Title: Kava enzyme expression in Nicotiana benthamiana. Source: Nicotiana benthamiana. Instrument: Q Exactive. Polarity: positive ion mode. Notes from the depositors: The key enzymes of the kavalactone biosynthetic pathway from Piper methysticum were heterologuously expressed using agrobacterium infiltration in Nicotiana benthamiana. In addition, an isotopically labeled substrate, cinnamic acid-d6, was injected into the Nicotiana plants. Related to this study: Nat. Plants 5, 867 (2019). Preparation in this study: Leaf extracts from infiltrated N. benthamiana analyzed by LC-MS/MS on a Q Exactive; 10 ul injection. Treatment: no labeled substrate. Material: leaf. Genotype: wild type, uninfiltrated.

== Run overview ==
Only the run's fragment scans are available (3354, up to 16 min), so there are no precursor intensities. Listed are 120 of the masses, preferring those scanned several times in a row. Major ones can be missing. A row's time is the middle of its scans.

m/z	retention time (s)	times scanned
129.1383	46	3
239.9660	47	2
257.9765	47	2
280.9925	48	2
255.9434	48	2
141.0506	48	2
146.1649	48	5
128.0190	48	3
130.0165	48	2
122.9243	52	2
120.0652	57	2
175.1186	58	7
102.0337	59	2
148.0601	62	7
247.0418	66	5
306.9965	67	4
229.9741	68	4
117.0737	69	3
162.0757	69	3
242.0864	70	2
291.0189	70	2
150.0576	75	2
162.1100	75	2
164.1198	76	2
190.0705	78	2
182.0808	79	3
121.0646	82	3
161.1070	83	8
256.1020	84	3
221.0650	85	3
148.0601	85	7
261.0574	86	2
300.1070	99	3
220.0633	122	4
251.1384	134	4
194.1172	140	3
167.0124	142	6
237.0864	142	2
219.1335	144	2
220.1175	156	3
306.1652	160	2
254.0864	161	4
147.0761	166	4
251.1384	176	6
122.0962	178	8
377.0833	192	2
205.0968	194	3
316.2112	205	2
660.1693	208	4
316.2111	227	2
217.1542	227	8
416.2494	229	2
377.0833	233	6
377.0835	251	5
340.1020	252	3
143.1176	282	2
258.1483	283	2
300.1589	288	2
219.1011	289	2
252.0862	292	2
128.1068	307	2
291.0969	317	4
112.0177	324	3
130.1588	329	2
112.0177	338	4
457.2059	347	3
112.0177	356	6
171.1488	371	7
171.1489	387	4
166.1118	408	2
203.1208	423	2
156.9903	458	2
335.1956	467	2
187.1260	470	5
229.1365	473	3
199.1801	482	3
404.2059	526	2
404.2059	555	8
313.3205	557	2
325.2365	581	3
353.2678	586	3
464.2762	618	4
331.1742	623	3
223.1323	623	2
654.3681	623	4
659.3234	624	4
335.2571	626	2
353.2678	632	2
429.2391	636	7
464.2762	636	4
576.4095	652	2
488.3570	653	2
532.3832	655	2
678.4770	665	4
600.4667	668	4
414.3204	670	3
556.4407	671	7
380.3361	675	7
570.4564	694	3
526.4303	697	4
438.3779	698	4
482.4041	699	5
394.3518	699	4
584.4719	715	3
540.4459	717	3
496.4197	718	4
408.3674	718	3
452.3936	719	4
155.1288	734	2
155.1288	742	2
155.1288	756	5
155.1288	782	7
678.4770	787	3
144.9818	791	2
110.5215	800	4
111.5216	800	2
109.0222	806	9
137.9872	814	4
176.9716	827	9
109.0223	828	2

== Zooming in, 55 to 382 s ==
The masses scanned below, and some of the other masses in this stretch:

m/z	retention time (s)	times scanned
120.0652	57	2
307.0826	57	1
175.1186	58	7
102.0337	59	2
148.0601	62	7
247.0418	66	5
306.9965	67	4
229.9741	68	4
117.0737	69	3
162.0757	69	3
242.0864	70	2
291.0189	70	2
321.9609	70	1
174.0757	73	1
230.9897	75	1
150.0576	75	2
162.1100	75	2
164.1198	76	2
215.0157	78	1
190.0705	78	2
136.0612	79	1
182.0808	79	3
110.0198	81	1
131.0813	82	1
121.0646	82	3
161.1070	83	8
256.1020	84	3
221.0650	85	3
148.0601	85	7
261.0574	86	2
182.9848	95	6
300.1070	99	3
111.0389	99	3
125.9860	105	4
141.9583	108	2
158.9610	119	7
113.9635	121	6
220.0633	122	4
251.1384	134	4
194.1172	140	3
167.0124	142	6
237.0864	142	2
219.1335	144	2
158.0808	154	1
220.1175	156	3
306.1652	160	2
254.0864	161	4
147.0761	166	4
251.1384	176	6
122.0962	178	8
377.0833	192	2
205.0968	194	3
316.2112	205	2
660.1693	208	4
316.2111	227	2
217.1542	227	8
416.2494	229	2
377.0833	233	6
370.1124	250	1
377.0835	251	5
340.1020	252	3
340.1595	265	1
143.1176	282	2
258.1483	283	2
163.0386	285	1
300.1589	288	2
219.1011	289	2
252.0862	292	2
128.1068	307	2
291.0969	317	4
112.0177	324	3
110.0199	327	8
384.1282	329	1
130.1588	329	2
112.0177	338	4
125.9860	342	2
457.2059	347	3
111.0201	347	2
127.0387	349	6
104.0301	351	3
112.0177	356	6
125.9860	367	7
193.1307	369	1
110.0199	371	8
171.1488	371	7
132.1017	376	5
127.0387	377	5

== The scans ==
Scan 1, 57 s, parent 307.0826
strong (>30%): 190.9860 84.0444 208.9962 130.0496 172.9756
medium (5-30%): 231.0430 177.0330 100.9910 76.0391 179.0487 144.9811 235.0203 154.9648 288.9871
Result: By mass alone: 84.0444 C4H6NO+, 76.0391 C2H6NO2+. Commonly read as 84.0444 (glutamate or glutamine fragment), though other structures fit.

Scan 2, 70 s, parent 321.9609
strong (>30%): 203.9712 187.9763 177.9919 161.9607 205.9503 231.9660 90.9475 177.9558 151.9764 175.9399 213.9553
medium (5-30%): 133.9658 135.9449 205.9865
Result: Likely inorganic or metal-containing ion.

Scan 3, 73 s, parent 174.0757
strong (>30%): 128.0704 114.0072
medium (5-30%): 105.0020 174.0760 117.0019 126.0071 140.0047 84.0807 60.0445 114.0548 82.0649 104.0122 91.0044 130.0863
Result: Ion C7H12NO4+, likely [M+H]+ of C7H11NO4; structure open.

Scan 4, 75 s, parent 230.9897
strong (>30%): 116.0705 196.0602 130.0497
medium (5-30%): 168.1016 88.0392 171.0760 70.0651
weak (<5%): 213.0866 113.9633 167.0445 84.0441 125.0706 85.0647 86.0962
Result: No annotation.

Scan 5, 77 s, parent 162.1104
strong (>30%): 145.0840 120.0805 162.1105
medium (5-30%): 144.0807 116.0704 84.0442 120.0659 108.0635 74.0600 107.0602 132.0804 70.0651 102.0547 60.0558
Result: Composition C10H13N2+; not identified further. The selected precursor is its M+1 isotope peak.

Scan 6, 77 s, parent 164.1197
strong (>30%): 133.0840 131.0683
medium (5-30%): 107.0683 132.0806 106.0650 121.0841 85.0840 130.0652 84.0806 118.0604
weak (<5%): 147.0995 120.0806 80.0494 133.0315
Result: By mass alone: 132.0806 C9H10N+, 106.0650 C7H8N+, 84.0806 C5H10N+.

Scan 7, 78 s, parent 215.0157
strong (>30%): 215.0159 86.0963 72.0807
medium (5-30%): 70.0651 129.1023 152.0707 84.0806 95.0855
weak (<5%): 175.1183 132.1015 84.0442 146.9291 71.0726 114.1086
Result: Unknown.

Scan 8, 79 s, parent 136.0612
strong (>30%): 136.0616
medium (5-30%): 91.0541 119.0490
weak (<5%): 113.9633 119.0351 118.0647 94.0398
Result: Composition C5H6N5+; not identified further.

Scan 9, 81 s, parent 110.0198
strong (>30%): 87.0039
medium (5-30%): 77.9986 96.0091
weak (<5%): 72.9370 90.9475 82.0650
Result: Likely inorganic or metal-containing ion. A better scan would help confirm this.

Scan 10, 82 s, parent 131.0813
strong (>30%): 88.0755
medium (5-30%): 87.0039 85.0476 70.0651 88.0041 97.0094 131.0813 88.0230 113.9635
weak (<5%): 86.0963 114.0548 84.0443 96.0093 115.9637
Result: [M+H]+ of C5H10N2O2, probably morpholine-4-carboxamide, NC(=O)N1CCOCC1.
Annotated peaks:
70.0651 C4H8N+ (loss of CH3NO2)
88.0755 C4H10NO+ (loss of HNCO)
114.0548 C5H8NO2+ (loss of NH3)
131.0813 C5H11N2O2+ (precursor)
Chance of each structure for C5H10N2O2 [M+H]+:
morpholine-4-carboxamide, NC(=O)N1CCOCC1 (75%)
4-(hydroxymethyl)-5-methylimidazolidin-2-one, CC1NC(=O)NC1CO (3%)
other (22%)

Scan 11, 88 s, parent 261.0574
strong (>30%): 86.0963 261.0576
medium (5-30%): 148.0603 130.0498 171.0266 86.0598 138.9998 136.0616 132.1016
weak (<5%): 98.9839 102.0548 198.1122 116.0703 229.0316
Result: By mass alone: 130.0498 C5H8NO3+, 86.0598 C4H8NO+.

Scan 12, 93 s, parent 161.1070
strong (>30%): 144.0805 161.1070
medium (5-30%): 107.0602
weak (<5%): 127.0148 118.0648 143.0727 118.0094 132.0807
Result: [M+H]+ of C10H12N2, probably Anatabine, C1=CCC(c2cccnc2)NC1.
Annotated peaks:
107.0602 C6H7N2+ (loss of C4H6)
144.0805 C10H10N+ (loss of NH3)
161.1070 C10H13N2+ (precursor)
Chance of each structure for C10H12N2 [M+H]+:
Anatabine, C1=CCC(c2cccnc2)NC1 (90%)
other (10%)

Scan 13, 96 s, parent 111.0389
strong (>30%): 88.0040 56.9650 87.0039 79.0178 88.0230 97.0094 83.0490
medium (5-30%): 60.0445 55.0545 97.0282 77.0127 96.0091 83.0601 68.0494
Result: By mass alone: 60.0445 C2H6NO+.

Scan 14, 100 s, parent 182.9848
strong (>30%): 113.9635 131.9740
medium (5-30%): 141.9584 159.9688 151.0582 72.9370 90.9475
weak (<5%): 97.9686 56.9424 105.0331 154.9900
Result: Likely inorganic or metal-containing ion.

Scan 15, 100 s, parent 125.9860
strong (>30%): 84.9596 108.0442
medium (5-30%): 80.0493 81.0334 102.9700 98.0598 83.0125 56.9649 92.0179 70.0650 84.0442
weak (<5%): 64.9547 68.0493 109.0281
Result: Not annotated.

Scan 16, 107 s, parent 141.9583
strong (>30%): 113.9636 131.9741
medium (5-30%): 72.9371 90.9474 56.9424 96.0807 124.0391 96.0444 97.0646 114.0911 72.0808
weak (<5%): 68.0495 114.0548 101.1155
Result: Likely iron adduct ion: FeC3H4NO2+.

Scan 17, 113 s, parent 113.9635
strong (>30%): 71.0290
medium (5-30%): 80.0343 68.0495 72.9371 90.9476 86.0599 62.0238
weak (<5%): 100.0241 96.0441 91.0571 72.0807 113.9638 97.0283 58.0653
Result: Unassigned.

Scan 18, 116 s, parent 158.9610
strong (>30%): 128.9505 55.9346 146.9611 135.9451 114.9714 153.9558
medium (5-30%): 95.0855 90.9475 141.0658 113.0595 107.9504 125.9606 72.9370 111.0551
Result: Likely inorganic or metal-containing ion.

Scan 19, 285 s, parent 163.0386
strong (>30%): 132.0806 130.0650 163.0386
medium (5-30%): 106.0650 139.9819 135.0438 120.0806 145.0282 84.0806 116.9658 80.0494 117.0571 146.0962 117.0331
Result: Mass differences fit H2O to 145.0282, CO to 135.0438. By mass alone: 84.0806 C5H10N+.

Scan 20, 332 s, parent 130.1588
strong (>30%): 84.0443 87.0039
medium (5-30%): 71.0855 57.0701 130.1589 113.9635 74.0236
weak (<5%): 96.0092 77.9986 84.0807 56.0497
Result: Composition C8H20N+; not identified further. Some main peaks are unassigned, so the spectrum may be mixed.

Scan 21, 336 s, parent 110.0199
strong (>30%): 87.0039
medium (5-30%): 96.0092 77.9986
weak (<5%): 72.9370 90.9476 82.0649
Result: Likely inorganic or metal-containing ion. A better scan would help confirm this.

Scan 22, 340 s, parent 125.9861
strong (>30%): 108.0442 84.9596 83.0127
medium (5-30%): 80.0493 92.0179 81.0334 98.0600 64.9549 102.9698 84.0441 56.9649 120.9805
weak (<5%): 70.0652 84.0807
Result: Unknown.

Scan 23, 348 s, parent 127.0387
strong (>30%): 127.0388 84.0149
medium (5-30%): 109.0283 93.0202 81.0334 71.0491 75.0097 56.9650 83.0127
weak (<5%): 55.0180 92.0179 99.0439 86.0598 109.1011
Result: Composition C6H7O3+; not identified further.

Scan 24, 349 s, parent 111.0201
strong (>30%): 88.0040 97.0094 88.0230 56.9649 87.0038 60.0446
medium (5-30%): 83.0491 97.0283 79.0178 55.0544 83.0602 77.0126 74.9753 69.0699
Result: Not annotated.

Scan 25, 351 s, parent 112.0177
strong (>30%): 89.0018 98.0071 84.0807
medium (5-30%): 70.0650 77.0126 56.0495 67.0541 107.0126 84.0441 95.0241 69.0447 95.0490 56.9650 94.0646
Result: Unknown.

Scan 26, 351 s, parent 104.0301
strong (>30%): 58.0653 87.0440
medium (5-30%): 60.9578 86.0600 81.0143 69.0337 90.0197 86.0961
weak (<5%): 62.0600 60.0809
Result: Unassigned.

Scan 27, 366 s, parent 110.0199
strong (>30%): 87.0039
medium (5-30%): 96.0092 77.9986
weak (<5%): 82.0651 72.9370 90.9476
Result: Likely inorganic or metal-containing ion. A better scan would help confirm this.

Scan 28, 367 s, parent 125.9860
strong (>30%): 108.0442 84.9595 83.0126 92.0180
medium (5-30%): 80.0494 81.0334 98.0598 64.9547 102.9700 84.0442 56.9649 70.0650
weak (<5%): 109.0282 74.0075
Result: Unassigned.

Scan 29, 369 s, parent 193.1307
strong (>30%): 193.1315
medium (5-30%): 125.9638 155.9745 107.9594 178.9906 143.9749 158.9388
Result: Composition C9H18N2NaO+; not identified further. Another ion of the same compound would help confirm this.

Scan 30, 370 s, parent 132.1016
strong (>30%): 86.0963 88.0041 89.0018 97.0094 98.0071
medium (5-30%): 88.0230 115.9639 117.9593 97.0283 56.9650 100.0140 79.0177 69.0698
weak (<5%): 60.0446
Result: Tentatively Leucine, CC(C)CC(N)C(=O)O or a related isomer (C6H13NO2, [M+H]+). Some main peaks are unassigned, so the spectrum may be mixed.

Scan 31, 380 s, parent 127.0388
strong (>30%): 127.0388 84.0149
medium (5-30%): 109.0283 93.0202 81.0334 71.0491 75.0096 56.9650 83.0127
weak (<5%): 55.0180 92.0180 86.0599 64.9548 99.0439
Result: Composition C6H7O3+; not identified further.

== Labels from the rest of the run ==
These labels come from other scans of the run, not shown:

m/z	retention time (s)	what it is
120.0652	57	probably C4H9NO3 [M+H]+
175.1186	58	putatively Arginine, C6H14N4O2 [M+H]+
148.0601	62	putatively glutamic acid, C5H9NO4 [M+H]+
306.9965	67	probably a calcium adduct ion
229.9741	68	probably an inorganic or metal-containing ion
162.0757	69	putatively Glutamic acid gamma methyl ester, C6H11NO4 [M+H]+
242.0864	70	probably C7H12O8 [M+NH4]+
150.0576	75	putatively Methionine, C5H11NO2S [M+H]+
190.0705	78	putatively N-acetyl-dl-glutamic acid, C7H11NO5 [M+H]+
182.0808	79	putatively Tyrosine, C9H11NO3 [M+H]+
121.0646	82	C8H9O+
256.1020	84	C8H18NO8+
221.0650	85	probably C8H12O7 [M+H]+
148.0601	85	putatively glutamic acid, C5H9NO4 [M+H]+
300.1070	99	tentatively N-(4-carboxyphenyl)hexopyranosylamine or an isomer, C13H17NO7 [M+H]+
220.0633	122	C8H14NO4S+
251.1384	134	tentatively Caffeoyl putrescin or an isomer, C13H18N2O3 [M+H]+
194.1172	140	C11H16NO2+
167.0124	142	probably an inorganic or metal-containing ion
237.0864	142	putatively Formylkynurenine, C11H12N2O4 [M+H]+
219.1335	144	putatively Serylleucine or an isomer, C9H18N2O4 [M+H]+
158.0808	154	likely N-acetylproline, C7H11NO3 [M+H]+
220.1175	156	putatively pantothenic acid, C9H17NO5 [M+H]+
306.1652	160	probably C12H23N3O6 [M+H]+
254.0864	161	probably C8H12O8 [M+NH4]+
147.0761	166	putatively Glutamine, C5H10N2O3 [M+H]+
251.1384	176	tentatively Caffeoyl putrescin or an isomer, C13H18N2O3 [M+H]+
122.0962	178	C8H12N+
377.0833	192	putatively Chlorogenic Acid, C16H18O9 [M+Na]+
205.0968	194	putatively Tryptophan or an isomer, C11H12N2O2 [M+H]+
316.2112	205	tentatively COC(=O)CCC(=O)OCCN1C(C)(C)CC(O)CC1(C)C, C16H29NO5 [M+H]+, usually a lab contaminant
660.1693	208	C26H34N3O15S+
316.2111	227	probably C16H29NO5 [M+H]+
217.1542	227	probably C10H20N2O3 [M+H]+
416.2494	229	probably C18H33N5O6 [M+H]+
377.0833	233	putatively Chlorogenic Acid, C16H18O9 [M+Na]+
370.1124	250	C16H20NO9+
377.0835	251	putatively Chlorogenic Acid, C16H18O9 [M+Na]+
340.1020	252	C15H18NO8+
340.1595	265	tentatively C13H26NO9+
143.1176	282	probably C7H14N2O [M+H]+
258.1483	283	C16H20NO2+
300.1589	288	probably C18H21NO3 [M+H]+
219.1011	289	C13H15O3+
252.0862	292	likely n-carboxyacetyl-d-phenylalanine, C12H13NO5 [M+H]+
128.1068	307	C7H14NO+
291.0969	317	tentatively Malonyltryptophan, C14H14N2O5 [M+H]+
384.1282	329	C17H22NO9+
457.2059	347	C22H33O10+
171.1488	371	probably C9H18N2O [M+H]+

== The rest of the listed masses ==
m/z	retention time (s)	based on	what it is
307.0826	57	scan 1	not assigned
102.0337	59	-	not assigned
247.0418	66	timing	probably [M+Na]+ of the molecule that gives 242.0864 (C7H12O8)
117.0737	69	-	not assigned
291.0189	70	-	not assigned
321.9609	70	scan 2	probably an inorganic or metal-containing ion
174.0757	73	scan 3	probably C7H11NO4 [M+H]+
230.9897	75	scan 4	not assigned
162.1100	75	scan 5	perhaps an isotope peak of C10H13N2+
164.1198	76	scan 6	not assigned
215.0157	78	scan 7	not assigned
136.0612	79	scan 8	probably C5H6N5+
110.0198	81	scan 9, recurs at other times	probably an inorganic or metal-containing ion (perhaps background, or a peak's tail)
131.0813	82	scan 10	likely morpholine-4-carboxamide, C5H10N2O2 [M+H]+
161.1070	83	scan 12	likely Anatabine, C10H12N2 [M+H]+
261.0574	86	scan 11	not assigned
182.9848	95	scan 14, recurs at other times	probably an inorganic or metal-containing ion (perhaps background, or a peak's tail)
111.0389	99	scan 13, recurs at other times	not assigned (perhaps background, or a peak's tail)
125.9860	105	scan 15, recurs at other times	not assigned (perhaps background, or a peak's tail)
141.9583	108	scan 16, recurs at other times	probably an iron adduct ion (perhaps background, or a peak's tail)
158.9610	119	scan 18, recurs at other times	probably an inorganic or metal-containing ion (perhaps background, or a peak's tail)
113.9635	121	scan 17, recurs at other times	not assigned (perhaps background, or a peak's tail)
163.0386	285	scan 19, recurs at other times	not assigned (perhaps background, or a peak's tail)
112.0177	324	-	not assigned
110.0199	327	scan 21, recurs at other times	probably an inorganic or metal-containing ion (perhaps background, or a peak's tail)
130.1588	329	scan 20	probably C8H20N+ (the spectrum may be mixed)
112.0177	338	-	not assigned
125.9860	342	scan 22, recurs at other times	not assigned (perhaps background, or a peak's tail)
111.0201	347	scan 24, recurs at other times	not assigned (perhaps background, or a peak's tail)
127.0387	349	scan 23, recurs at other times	probably C6H7O3+ (perhaps background, or a peak's tail)
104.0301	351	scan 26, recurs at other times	not assigned (perhaps background, or a peak's tail)
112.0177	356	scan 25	not assigned
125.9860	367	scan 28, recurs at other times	not assigned (perhaps background, or a peak's tail)
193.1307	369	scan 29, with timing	probably [M+Na]+ of the molecule that gives 171.1488 (C9H18N2O)
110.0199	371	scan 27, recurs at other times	probably an inorganic or metal-containing ion (perhaps background, or a peak's tail)
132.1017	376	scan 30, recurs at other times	tentatively Leucine or an isomer, C6H13NO2 [M+H]+ (the spectrum may be mixed) (perhaps background, or a peak's tail)
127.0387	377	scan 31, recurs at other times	probably C6H7O3+ (perhaps background, or a peak's tail)

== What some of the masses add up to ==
- At 70 s, 2 masses probably come from one molecule, C7H12O8: 242.0864 [M+NH4]+ and 247.0418 [M+Na]+.
- At 371 s, 2 masses probably come from one molecule, C9H18N2O: 171.1488 [M+H]+ and 193.1307 [M+Na]+.